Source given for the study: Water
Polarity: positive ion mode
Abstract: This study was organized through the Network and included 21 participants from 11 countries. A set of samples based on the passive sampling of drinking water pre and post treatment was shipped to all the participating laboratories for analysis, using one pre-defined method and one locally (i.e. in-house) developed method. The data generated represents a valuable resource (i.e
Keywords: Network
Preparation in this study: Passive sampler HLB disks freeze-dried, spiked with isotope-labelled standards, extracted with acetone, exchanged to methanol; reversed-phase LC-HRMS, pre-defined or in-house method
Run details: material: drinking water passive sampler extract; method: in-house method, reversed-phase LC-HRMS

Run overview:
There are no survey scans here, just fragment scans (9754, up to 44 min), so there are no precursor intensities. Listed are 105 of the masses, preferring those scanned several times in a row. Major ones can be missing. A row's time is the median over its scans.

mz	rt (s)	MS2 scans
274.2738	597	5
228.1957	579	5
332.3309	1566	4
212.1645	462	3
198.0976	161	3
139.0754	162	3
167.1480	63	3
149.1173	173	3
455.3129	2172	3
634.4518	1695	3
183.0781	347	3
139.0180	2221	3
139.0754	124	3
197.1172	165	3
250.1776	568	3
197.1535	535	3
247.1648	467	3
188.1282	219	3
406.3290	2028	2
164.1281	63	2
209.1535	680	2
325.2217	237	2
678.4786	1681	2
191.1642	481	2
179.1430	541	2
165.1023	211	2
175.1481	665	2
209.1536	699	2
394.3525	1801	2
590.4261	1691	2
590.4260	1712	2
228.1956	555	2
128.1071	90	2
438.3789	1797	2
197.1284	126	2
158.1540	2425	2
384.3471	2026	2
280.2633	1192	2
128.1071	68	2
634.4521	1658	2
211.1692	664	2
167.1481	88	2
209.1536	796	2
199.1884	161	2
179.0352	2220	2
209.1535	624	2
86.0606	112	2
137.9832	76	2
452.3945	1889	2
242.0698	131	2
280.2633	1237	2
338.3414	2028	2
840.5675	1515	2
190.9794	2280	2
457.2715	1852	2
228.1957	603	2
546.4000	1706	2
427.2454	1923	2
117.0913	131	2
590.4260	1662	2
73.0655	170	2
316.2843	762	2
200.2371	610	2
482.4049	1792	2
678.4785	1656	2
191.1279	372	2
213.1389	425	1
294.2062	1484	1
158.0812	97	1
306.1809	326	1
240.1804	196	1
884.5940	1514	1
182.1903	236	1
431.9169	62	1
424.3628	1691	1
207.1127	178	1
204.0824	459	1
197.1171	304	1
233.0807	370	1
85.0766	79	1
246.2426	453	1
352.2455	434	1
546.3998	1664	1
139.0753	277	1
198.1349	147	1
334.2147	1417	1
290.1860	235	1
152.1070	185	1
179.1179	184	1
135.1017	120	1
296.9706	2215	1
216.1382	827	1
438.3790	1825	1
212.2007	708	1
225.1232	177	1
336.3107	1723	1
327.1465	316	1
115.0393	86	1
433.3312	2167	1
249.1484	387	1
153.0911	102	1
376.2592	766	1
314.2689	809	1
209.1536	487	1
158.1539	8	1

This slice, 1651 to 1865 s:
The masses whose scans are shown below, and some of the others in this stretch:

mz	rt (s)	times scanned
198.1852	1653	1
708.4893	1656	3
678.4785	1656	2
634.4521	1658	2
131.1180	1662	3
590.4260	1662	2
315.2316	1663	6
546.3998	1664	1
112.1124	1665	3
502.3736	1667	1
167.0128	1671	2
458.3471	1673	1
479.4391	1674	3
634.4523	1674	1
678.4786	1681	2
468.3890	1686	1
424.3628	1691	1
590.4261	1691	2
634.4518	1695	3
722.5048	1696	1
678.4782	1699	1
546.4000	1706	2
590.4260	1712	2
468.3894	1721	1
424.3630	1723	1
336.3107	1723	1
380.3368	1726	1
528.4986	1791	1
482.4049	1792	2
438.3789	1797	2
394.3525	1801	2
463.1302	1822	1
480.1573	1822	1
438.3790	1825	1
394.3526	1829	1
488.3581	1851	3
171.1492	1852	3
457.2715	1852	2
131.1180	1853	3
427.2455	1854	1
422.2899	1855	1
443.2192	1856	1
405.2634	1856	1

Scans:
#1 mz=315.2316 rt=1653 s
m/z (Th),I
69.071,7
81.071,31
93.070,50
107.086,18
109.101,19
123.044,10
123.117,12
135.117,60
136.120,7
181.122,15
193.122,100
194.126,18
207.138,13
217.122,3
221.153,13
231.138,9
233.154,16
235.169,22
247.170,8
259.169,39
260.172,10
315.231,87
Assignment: Ion C21H31O2+, likely [M+H]+ of C21H30O2; structure open. (p = 0.95).
Annotated peaks:
69.071 = C5H9+
81.071 = C6H9+
93.070 = C7H9+
107.086 = C8H11+
109.101 = C8H13+
123.044 = C7H7O2+
123.117 = C9H15+
135.117 = C10H15+
181.122 = C11H17O2+
193.122 = C12H17O2+
207.138 = C13H19O2+
221.153 = C14H21O2+ loss of C7H10
231.138 = C15H19O2+ loss of C6H12
233.154 = C15H21O2+ loss of C6H10
235.169 = C15H23O2+ loss of C6H8
247.170 = C16H23O2+ loss of C5H8
259.169 = C17H23O2+ loss of C4H8
315.231 = C21H31O2+ (precursor)
Structure candidates for C21H30O2 [M+H]+, most likely first:
0.21 delta9-Tetrahydrocannabinol, CCCCCc1cc(O)c2c(c1)OC(C)(C)C1CCC(C)=CC21
0.19 Cannabidiol, C=C(C)C1CCC(C)=CC1c1c(O)cc(CCCCC)cc1O
0.04 Isotetrahydrocannabinol, C=C(C)C1CCC2(C)CC1c1c(O)cc(CCCCC)cc1O2
0.04 C=C(C)C1CCC=C(C)C1c1c(O)cc(CCCCC)cc1O
0.04 CC=CC1CCC(C)=CC1c1c(O)cc(CCCCC)cc1O
0.48 not listed

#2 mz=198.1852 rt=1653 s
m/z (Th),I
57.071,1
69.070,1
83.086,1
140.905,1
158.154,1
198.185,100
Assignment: Ion C12H24NO+, likely [M+H]+ of C12H23NO; structure open. (p = 0.91).
Annotated peaks:
57.071 = C4H9+
69.070 = C5H9+
83.086 = C6H11+
158.154 = C9H20NO+ loss of C3H4
198.185 = C12H24NO+ (precursor)
Structure candidates for C12H23NO [M+H]+, most likely first:
0.26 Azacyclotridecan-2-one, O=C1CCCCCCCCCCCN1
0.74 not listed

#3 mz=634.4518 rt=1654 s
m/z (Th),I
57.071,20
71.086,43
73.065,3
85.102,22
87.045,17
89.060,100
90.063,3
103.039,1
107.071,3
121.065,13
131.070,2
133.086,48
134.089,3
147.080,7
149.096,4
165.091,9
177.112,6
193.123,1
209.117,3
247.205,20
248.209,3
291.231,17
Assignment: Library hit: Nonoxynol-9; C33H60O10; [M+NH4]+; C(CCCC)CCCCc1ccc(OCCOCCOCCOCCOCCOCCOCCOCCOCCO)cc1. (Phenol ethers).
Annotated peaks:
57.071 = C4H9+ (*CCCC)
71.086 = C5H11+ (*CCCCC)
85.102 = C6H13+ (*CCCCCC)
87.045 = C4H7O2+
89.060 = C4H9O2+ (*CCOCCO)
107.071 = C4H11O3+ (*OCCOCCO)
121.065 = C8H9O+
131.070 = C6H11O3+
133.086 = C6H13O3+ (*CCOCCOCCO)
147.080 = C10H11O+
149.096 = C10H13O+
165.091 = C10H13O2+
177.112 = C8H17O4+ (*CCOCCOCCOCCO)
193.123 = C12H17O2+
209.117 = C12H17O3+
247.205 = C17H27O+ (*CCOc1ccc(CCCCCCCCC)cc1)
291.231 = C19H31O2+ (*CCOCCOc1ccc(CCCCCCCCC)cc1)

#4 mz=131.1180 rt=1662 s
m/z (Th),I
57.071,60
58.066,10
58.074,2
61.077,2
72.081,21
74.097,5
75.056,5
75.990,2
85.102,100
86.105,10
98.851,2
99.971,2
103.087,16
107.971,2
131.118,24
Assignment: Ion C6H15N2O+, likely [M+H]+ of C6H14N2O; structure open.

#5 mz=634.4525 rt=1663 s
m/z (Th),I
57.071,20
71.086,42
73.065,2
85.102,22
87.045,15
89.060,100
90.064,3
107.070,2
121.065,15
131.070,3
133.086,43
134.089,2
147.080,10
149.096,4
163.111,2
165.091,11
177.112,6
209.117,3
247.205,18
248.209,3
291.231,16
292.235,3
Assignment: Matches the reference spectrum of Nonoxynol-9. Formula C33H60O10, ion [M+NH4]+, structure CCCCCCCCCc1ccc(OCCOCCOCCOCCOCCOCCOCCOCCOCCO)cc1. (Phenol ethers).
Annotated peaks:
57.071 = C4H9+ (*CCCC)
71.086 = C5H11+ (*CCCCC)
85.102 = C6H13+ (*CCCCCC)
87.045 = C4H7O2+
89.060 = C4H9O2+ (*CCOCCO)
107.070 = C4H11O3+ (*OCCOCCO)
121.065 = C8H9O+
131.070 = C6H11O3+
133.086 = C6H13O3+ (*CCOCCOCCO)
147.080 = C10H11O+
149.096 = C10H13O+
163.111 = C11H15O+
165.091 = C10H13O2+
177.112 = C8H17O4+ (*CCOCCOCCOCCO)
209.117 = C12H17O3+
247.205 = C17H27O+ (*CCOc1ccc(CCCCCCCCC)cc1)
291.231 = C19H31O2+ (*CCOCCOc1ccc(CCCCCCCCC)cc1)

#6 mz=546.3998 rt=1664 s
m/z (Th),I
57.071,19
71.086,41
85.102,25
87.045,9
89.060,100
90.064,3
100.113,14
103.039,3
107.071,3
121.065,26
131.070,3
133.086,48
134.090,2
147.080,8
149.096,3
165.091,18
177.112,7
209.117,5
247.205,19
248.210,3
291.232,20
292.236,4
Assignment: Ion C29H56NO8+, likely [M+NH4]+ of C29H52O8; structure open. (p = 0.98). Class: Phenol ethers.
Annotated peaks:
57.071 = C4H9+
71.086 = C5H11+
85.102 = C6H13+
87.045 = C4H7O2+
121.065 = C8H9O+
147.080 = C10H11O+
165.091 = C10H13O2+
209.117 = C12H17O3+
247.205 = C17H27O+
291.232 = C19H31O2+
Structure candidates for C29H52O8 [M+NH4]+, most likely first:
0.49 CCCCCCCCCc1ccc(OCCOCCOCCOCCOCCOCCOCCO)cc1
0.06 CCCCCCC(C)(C)c1ccc(OCCOCCOCCOCCOCCOCCOCCO)cc1
0.05 CCC(C)CCC(CC)c1ccc(OCCOCCOCCOCCOCCOCCOCCO)cc1
0.03 CC(C)CCCCCCc1ccc(OCCOCCOCCOCCOCCOCCOCCO)cc1
0.37 not listed

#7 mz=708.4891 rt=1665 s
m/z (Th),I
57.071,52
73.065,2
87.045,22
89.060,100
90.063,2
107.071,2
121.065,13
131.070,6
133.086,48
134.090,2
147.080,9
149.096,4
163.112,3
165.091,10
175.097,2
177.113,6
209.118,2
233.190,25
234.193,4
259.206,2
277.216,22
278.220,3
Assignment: [M+NH4]+ of C36H66O12, probably Octoxynol-11, CC(C)(C)CC(C)(C)c1ccc(OCCOCCOCCOCCOCCOCCOCCOCCOCCOCCOCCO)cc1. (p = 0.76). Class: Benzene and substituted derivatives.
Annotated peaks:
57.071 = C4H9+ (*C(C)(C)C)
87.045 = C4H7O2+
89.060 = C4H9O2+ (*CCOCCO)
121.065 = C8H9O+
131.070 = C6H11O3+
133.086 = C6H13O3+ (*CCOCCOCCO)
147.080 = C10H11O+
165.091 = C10H13O2+
177.113 = C8H17O4+ (*CCOCCOCCOCCO)
233.190 = C16H25O+ (*CCOc1ccc(C(C)(C)CC(C)(C)C)cc1)
277.216 = C18H29O2+ (*CCOCCOc1ccc(C(C)(C)CC(C)(C)C)cc1)
Structure candidates for C36H66O12 [M+NH4]+, most likely first:
0.76 Octoxynol-11, CC(C)(C)CC(C)(C)c1ccc(OCCOCCOCCOCCOCCOCCOCCOCCOCCOCCOCCO)cc1
0.03 CCCCCCCCc1ccc(OCCOCCOCCOCCOCCOCCOCCOCCOCCOCCOCCO)cc1
0.21 not listed

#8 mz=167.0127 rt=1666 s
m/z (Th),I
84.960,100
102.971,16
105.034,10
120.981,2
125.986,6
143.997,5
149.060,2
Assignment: Likely inorganic or metal-containing ion. (p = 0.80)

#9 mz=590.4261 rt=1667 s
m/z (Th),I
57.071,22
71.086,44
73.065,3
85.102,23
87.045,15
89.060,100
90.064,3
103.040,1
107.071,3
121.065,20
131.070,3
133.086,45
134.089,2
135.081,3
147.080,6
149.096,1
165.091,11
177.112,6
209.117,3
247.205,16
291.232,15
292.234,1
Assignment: Ion C31H60NO9+, likely [M+NH4]+ of C31H56O9; structure open. (p = 0.98). Class: Phenol ethers.
Annotated peaks:
57.071 = C4H9+
71.086 = C5H11+
85.102 = C6H13+
87.045 = C4H7O2+
121.065 = C8H9O+
147.080 = C10H11O+
165.091 = C10H13O2+
247.205 = C17H27O+
291.232 = C19H31O2+
Structure candidates for C31H56O9 [M+NH4]+, most likely first:
0.42 CCCCCCCCCc1ccc(OCCOCCOCCOCCOCCOCCOCCOCCO)cc1
0.07 CCCCCCC(C)(C)c1ccc(OCCOCCOCCOCCOCCOCCOCCOCCO)cc1
0.03 CCC(C)CCC(CC)c1ccc(OCCOCCOCCOCCOCCOCCOCCOCCO)cc1
0.48 not listed

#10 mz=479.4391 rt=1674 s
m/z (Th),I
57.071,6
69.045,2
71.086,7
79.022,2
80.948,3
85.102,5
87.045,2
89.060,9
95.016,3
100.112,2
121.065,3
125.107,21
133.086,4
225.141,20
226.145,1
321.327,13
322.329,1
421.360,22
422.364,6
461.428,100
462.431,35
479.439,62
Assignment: Mass differences fit H2O to 461.428. Low-mass fragments fit 125.107 C7H13N2+.

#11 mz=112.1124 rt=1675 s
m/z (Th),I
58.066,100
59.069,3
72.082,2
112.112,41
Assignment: Tentative composition C7H14N+. This spectrum alone may not be enough to confirm it. (p = 0.60).
Annotated peaks:
58.066 = C3H8N+ loss of C4H6
112.112 = C7H14N+ (precursor)
Structure candidates for C7H14N [M]+, most likely first:
0.22 1,1-dimethyl-3,6-dihydro-2H-pyridin-1-ium, C[N+]1(C)CC=CCC1
0.78 not listed

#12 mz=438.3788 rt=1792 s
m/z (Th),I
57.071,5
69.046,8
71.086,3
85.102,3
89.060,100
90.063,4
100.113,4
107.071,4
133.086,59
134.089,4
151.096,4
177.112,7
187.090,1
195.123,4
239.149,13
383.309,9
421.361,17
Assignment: Ion C23H52NO6+, likely [M+NH4]+ of C23H48O6; structure open. (p = 0.94). Class: Organooxygen compounds.
Annotated peaks:
57.071 = C4H9+
195.123 = C8H19O5+
239.149 = C10H23O6+

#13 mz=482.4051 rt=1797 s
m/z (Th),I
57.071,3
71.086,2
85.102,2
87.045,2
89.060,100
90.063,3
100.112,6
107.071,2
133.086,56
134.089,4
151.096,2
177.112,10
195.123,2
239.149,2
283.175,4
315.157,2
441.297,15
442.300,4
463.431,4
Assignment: Ion C25H56NO7+, likely [M+NH4]+ of C25H52O7; structure open. (p = 0.95) Class: Organooxygen compounds.

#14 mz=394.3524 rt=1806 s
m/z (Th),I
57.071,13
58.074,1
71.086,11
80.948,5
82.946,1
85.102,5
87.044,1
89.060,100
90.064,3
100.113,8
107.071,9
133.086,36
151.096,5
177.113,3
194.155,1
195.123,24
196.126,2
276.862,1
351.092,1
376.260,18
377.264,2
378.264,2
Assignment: Ion C21H48NO5+, likely [M+NH4]+ of C21H44O5; structure open. (p = 0.95). Class: Organooxygen compounds.
Annotated peaks:
57.071 = C4H9+
71.086 = C5H11+
85.102 = C6H13+
107.071 = C4H11O3+
151.096 = C6H15O4+
195.123 = C8H19O5+
Structure candidates for C21H44O5 [M+NH4]+, most likely first:
0.13 2-[2-[2-(2-tridecoxyethoxy)ethoxy]ethoxy]ethanol, CCCCCCCCCCCCCOCCOCCOCCOCCO
0.06 2-[2-[2-(2-tridecan-7-yloxyethoxy)ethoxy]ethoxy]ethanol, CCCCCCC(CCCCCC)OCCOCCOCCOCCO
0.04 CCCCCCCCCCCC(C)OCCOCCOCCOCCO (in silico)
0.77 not listed

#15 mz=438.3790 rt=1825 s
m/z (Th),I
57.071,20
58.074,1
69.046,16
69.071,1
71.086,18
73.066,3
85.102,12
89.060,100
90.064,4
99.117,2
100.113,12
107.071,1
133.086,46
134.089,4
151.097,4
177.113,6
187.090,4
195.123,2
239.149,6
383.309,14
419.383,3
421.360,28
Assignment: Ion C23H52NO6+, likely [M+NH4]+ of C23H48O6; structure open. (p = 0.96). Class: Organooxygen compounds.
Annotated peaks:
57.071 = C4H9+
71.086 = C5H11+
85.102 = C6H13+
239.149 = C10H23O6+

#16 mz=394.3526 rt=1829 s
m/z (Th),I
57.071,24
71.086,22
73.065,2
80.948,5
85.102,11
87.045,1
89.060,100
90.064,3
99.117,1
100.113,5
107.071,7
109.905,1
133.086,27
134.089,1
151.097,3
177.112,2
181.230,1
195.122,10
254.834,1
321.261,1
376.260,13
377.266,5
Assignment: Ion C21H48NO5+, likely [M+NH4]+ of C21H44O5; structure open. (p = 0.96). Class: Organooxygen compounds.
Annotated peaks:
57.071 = C4H9+
71.086 = C5H11+
85.102 = C6H13+
107.071 = C4H11O3+
195.122 = C8H19O5+

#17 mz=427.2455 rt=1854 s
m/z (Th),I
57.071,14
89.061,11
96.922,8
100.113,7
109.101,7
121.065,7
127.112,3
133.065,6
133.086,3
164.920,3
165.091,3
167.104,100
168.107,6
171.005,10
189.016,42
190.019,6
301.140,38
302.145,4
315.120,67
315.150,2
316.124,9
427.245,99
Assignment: Ion C24H36NaO5+, likely [M+Na]+ of C24H36O5; structure open. (p = 0.95). Class: Benzene and substituted derivatives.
Annotated peaks:
57.071 = C4H9+
109.101 = C8H13+
121.065 = C8H9O+
133.065 = C9H9O+
167.104 = C8H16NaO2+
189.016 = C8H6NaO4+
301.140 = C16H22NaO4+
315.120 = C16H20NaO5+
427.245 = C24H36NaO5+ (precursor)
Structure candidates for C24H36O5 [M+Na]+, most likely first:
0.08 CCCCC(CC)COC(=O)c1ccccc1C(=O)OCC(CC)CCC(C)=O (in silico)
0.05 2-O-octanoyl 1-O-octyl benzene-1,2-dicarboxylate, CCCCCCCCOC(=O)c1ccccc1C(=O)OC(=O)CCCCCCC
0.87 not listed

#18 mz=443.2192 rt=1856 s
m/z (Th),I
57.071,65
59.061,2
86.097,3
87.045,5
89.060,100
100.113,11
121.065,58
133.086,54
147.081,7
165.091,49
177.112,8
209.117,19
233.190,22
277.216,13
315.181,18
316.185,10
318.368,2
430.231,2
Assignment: Comes out with scan 17, and together they fit one molecule, C24H36O5, as [M+Na]+ there and [M+K]+ here. So this ion is probably C24H36KO5+.
Annotated peaks:
57.071 = C4H9+
87.045 = C4H7O2+
121.065 = C8H9O+
147.081 = C10H11O+
165.091 = C10H13O2+
209.117 = C12H17O3+
233.190 = C16H25O+
277.216 = C18H29O2+

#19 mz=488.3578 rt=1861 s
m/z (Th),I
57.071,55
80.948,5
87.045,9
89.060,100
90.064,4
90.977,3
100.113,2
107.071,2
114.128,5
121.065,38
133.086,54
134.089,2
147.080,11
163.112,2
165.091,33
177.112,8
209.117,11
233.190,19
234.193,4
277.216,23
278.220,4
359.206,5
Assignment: [M+NH4]+ of C26H46O7, probably CC(C)(C)CC(C)(C)c1ccc(OCCOCCOCCOCCOCCOCCO)cc1. (p = 0.76). Class: Benzene and substituted derivatives.
Annotated peaks:
57.071 = C4H9+ (*C(C)(C)C)
87.045 = C4H7O2+
121.065 = C8H9O+
147.080 = C10H11O+
165.091 = C10H13O2+
209.117 = C12H17O3+
233.190 = C16H25O+ (*CCOc1ccc(C(C)(C)CC(C)(C)C)cc1)
359.206 = C18H31O7+ (*c1ccc(OCCOCCOCCOCCOCCOCCO)cc1)
Structure candidates for C26H46O7 [M+NH4]+, most likely first:
0.76 CC(C)(C)CC(C)(C)c1ccc(OCCOCCOCCOCCOCCOCCO)cc1
0.24 not listed

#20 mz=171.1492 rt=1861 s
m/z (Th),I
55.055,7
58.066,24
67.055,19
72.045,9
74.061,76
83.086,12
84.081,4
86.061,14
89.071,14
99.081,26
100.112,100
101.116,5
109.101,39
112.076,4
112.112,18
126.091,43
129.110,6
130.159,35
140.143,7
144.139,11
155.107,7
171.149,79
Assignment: Ion C9H19N2O+, likely [M+H]+ of C9H18N2O; structure open. (p = 0.87).
Annotated peaks:
55.055 = C4H7+
58.066 = C3H8N+
67.055 = C5H7+
72.045 = C3H6NO+ loss of C6H13N
74.061 = C3H8NO+ loss of C6H11N
83.086 = C6H11+ loss of C3H8N2O
84.081 = C5H10N+ loss of C4H9NO
86.061 = C4H8NO+ loss of C5H11N
89.071 = C3H9N2O+ loss of C6H10
99.081 = C6H11O+ loss of C3H8N2
100.112 = C6H14N+ loss of C3H5NO
109.101 = C8H13+ loss of CH6N2O
112.076 = C6H10NO+ loss of C3H9N
112.112 = C7H14N+ loss of C2H5NO
126.091 = C7H12NO+ loss of C2H7N
144.139 = C8H18NO+ loss of HCN
171.149 = C9H19N2O+ (precursor)

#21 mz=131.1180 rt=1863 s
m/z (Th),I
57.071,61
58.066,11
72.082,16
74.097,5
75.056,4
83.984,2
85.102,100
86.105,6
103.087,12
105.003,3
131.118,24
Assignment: Ion C6H15N2O+, likely [M+H]+ of C6H14N2O; structure open. (p = 0.93).
Annotated peaks:
57.071 = C4H9+ loss of C2H6N2O
58.066 = C3H8N+ loss of C3H7NO
72.082 = C4H10N+ loss of C2H5NO
74.097 = C4H12N+ loss of C2H3NO
75.056 = C2H7N2O+ loss of C4H8
103.087 = C4H11N2O+ loss of C2H4
131.118 = C6H15N2O+ (precursor)
Structure candidates for C6H14N2O [M+H]+, most likely first:
0.31 N-butyl-N-ethylnitrous amide, CCCCN(CC)N=O
0.69 not listed

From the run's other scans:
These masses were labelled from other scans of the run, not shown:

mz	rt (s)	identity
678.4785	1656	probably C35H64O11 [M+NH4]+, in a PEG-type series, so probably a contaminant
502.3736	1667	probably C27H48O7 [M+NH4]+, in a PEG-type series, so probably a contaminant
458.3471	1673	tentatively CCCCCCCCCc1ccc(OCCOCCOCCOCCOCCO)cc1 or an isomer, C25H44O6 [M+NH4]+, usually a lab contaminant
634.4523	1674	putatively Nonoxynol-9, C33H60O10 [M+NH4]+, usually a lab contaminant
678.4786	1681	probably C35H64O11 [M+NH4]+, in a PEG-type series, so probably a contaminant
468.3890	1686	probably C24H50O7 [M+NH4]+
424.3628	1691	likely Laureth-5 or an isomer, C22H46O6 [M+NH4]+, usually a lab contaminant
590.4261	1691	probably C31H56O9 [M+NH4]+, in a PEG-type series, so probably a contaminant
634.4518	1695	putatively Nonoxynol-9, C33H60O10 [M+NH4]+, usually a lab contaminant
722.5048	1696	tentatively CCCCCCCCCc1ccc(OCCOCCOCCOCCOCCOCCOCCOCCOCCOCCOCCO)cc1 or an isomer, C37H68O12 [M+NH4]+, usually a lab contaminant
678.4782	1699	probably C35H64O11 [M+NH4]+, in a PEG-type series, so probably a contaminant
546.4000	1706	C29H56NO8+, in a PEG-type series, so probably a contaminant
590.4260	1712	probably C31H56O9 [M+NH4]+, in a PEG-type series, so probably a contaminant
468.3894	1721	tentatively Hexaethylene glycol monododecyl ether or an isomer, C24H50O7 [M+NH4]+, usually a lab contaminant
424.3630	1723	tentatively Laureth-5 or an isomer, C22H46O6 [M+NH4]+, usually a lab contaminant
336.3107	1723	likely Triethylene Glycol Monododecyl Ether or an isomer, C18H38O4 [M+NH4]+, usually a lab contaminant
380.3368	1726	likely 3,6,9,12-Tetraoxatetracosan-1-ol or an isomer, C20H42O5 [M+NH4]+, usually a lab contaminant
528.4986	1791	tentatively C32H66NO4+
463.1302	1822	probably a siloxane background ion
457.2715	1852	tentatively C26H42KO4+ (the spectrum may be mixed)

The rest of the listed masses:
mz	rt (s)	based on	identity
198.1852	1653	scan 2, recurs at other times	probably C12H23NO [M+H]+ (perhaps background, or a peak's tail)
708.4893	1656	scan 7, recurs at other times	likely Octoxynol-11, C36H66O12 [M+NH4]+, usually a lab contaminant (perhaps background, or a peak's tail)
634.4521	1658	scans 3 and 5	putatively Nonoxynol-9, C33H60O10 [M+NH4]+, usually a lab contaminant
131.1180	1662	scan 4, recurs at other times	probably C6H14N2O [M+H]+ (perhaps background, or a peak's tail)
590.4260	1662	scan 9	probably C31H56O9 [M+NH4]+, in a PEG-type series, so probably a contaminant
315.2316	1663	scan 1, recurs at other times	probably C21H30O2 [M+H]+ (perhaps background, or a peak's tail)
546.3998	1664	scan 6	probably C29H52O8 [M+NH4]+, in a PEG-type series, so probably a contaminant
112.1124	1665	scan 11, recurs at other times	tentatively C7H14N+ (perhaps background, or a peak's tail)
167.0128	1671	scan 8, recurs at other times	probably an inorganic or metal-containing ion (perhaps background, or a peak's tail)
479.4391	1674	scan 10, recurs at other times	unlabelled (perhaps background, or a peak's tail)
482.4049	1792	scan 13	probably C25H52O7 [M+NH4]+
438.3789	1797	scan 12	probably C23H48O6 [M+NH4]+
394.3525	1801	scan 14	probably C21H44O5 [M+NH4]+
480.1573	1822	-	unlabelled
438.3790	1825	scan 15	probably C23H48O6 [M+NH4]+
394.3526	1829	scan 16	probably C21H44O5 [M+NH4]+
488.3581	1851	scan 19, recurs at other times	likely CC(C)(C)CC(C)(C)c1ccc(OCCOCCOCCOCCOCCOCCO)cc1, C26H46O7 [M+NH4]+, usually a lab contaminant (perhaps background, or a peak's tail)
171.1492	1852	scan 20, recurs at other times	probably C9H18N2O [M+H]+ (perhaps background, or a peak's tail)
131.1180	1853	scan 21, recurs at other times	probably C6H14N2O [M+H]+ (perhaps background, or a peak's tail)
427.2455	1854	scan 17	probably C24H36O5 [M+Na]+
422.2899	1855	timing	probably [M+NH4]+ of the molecule that gives 427.2455 (C24H36O5)
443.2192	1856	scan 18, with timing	probably [M+K]+ of the molecule that gives 427.2455 (C24H36O5)
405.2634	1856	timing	probably [M+H]+ of the molecule that gives 427.2455 (C24H36O5)

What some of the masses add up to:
- At 1854 s, 4 masses probably come from one molecule, C24H36O5: 427.2455 [M+Na]+, 405.2634 [M+H]+, 422.2899 [M+NH4]+ and 443.2192 [M+K]+.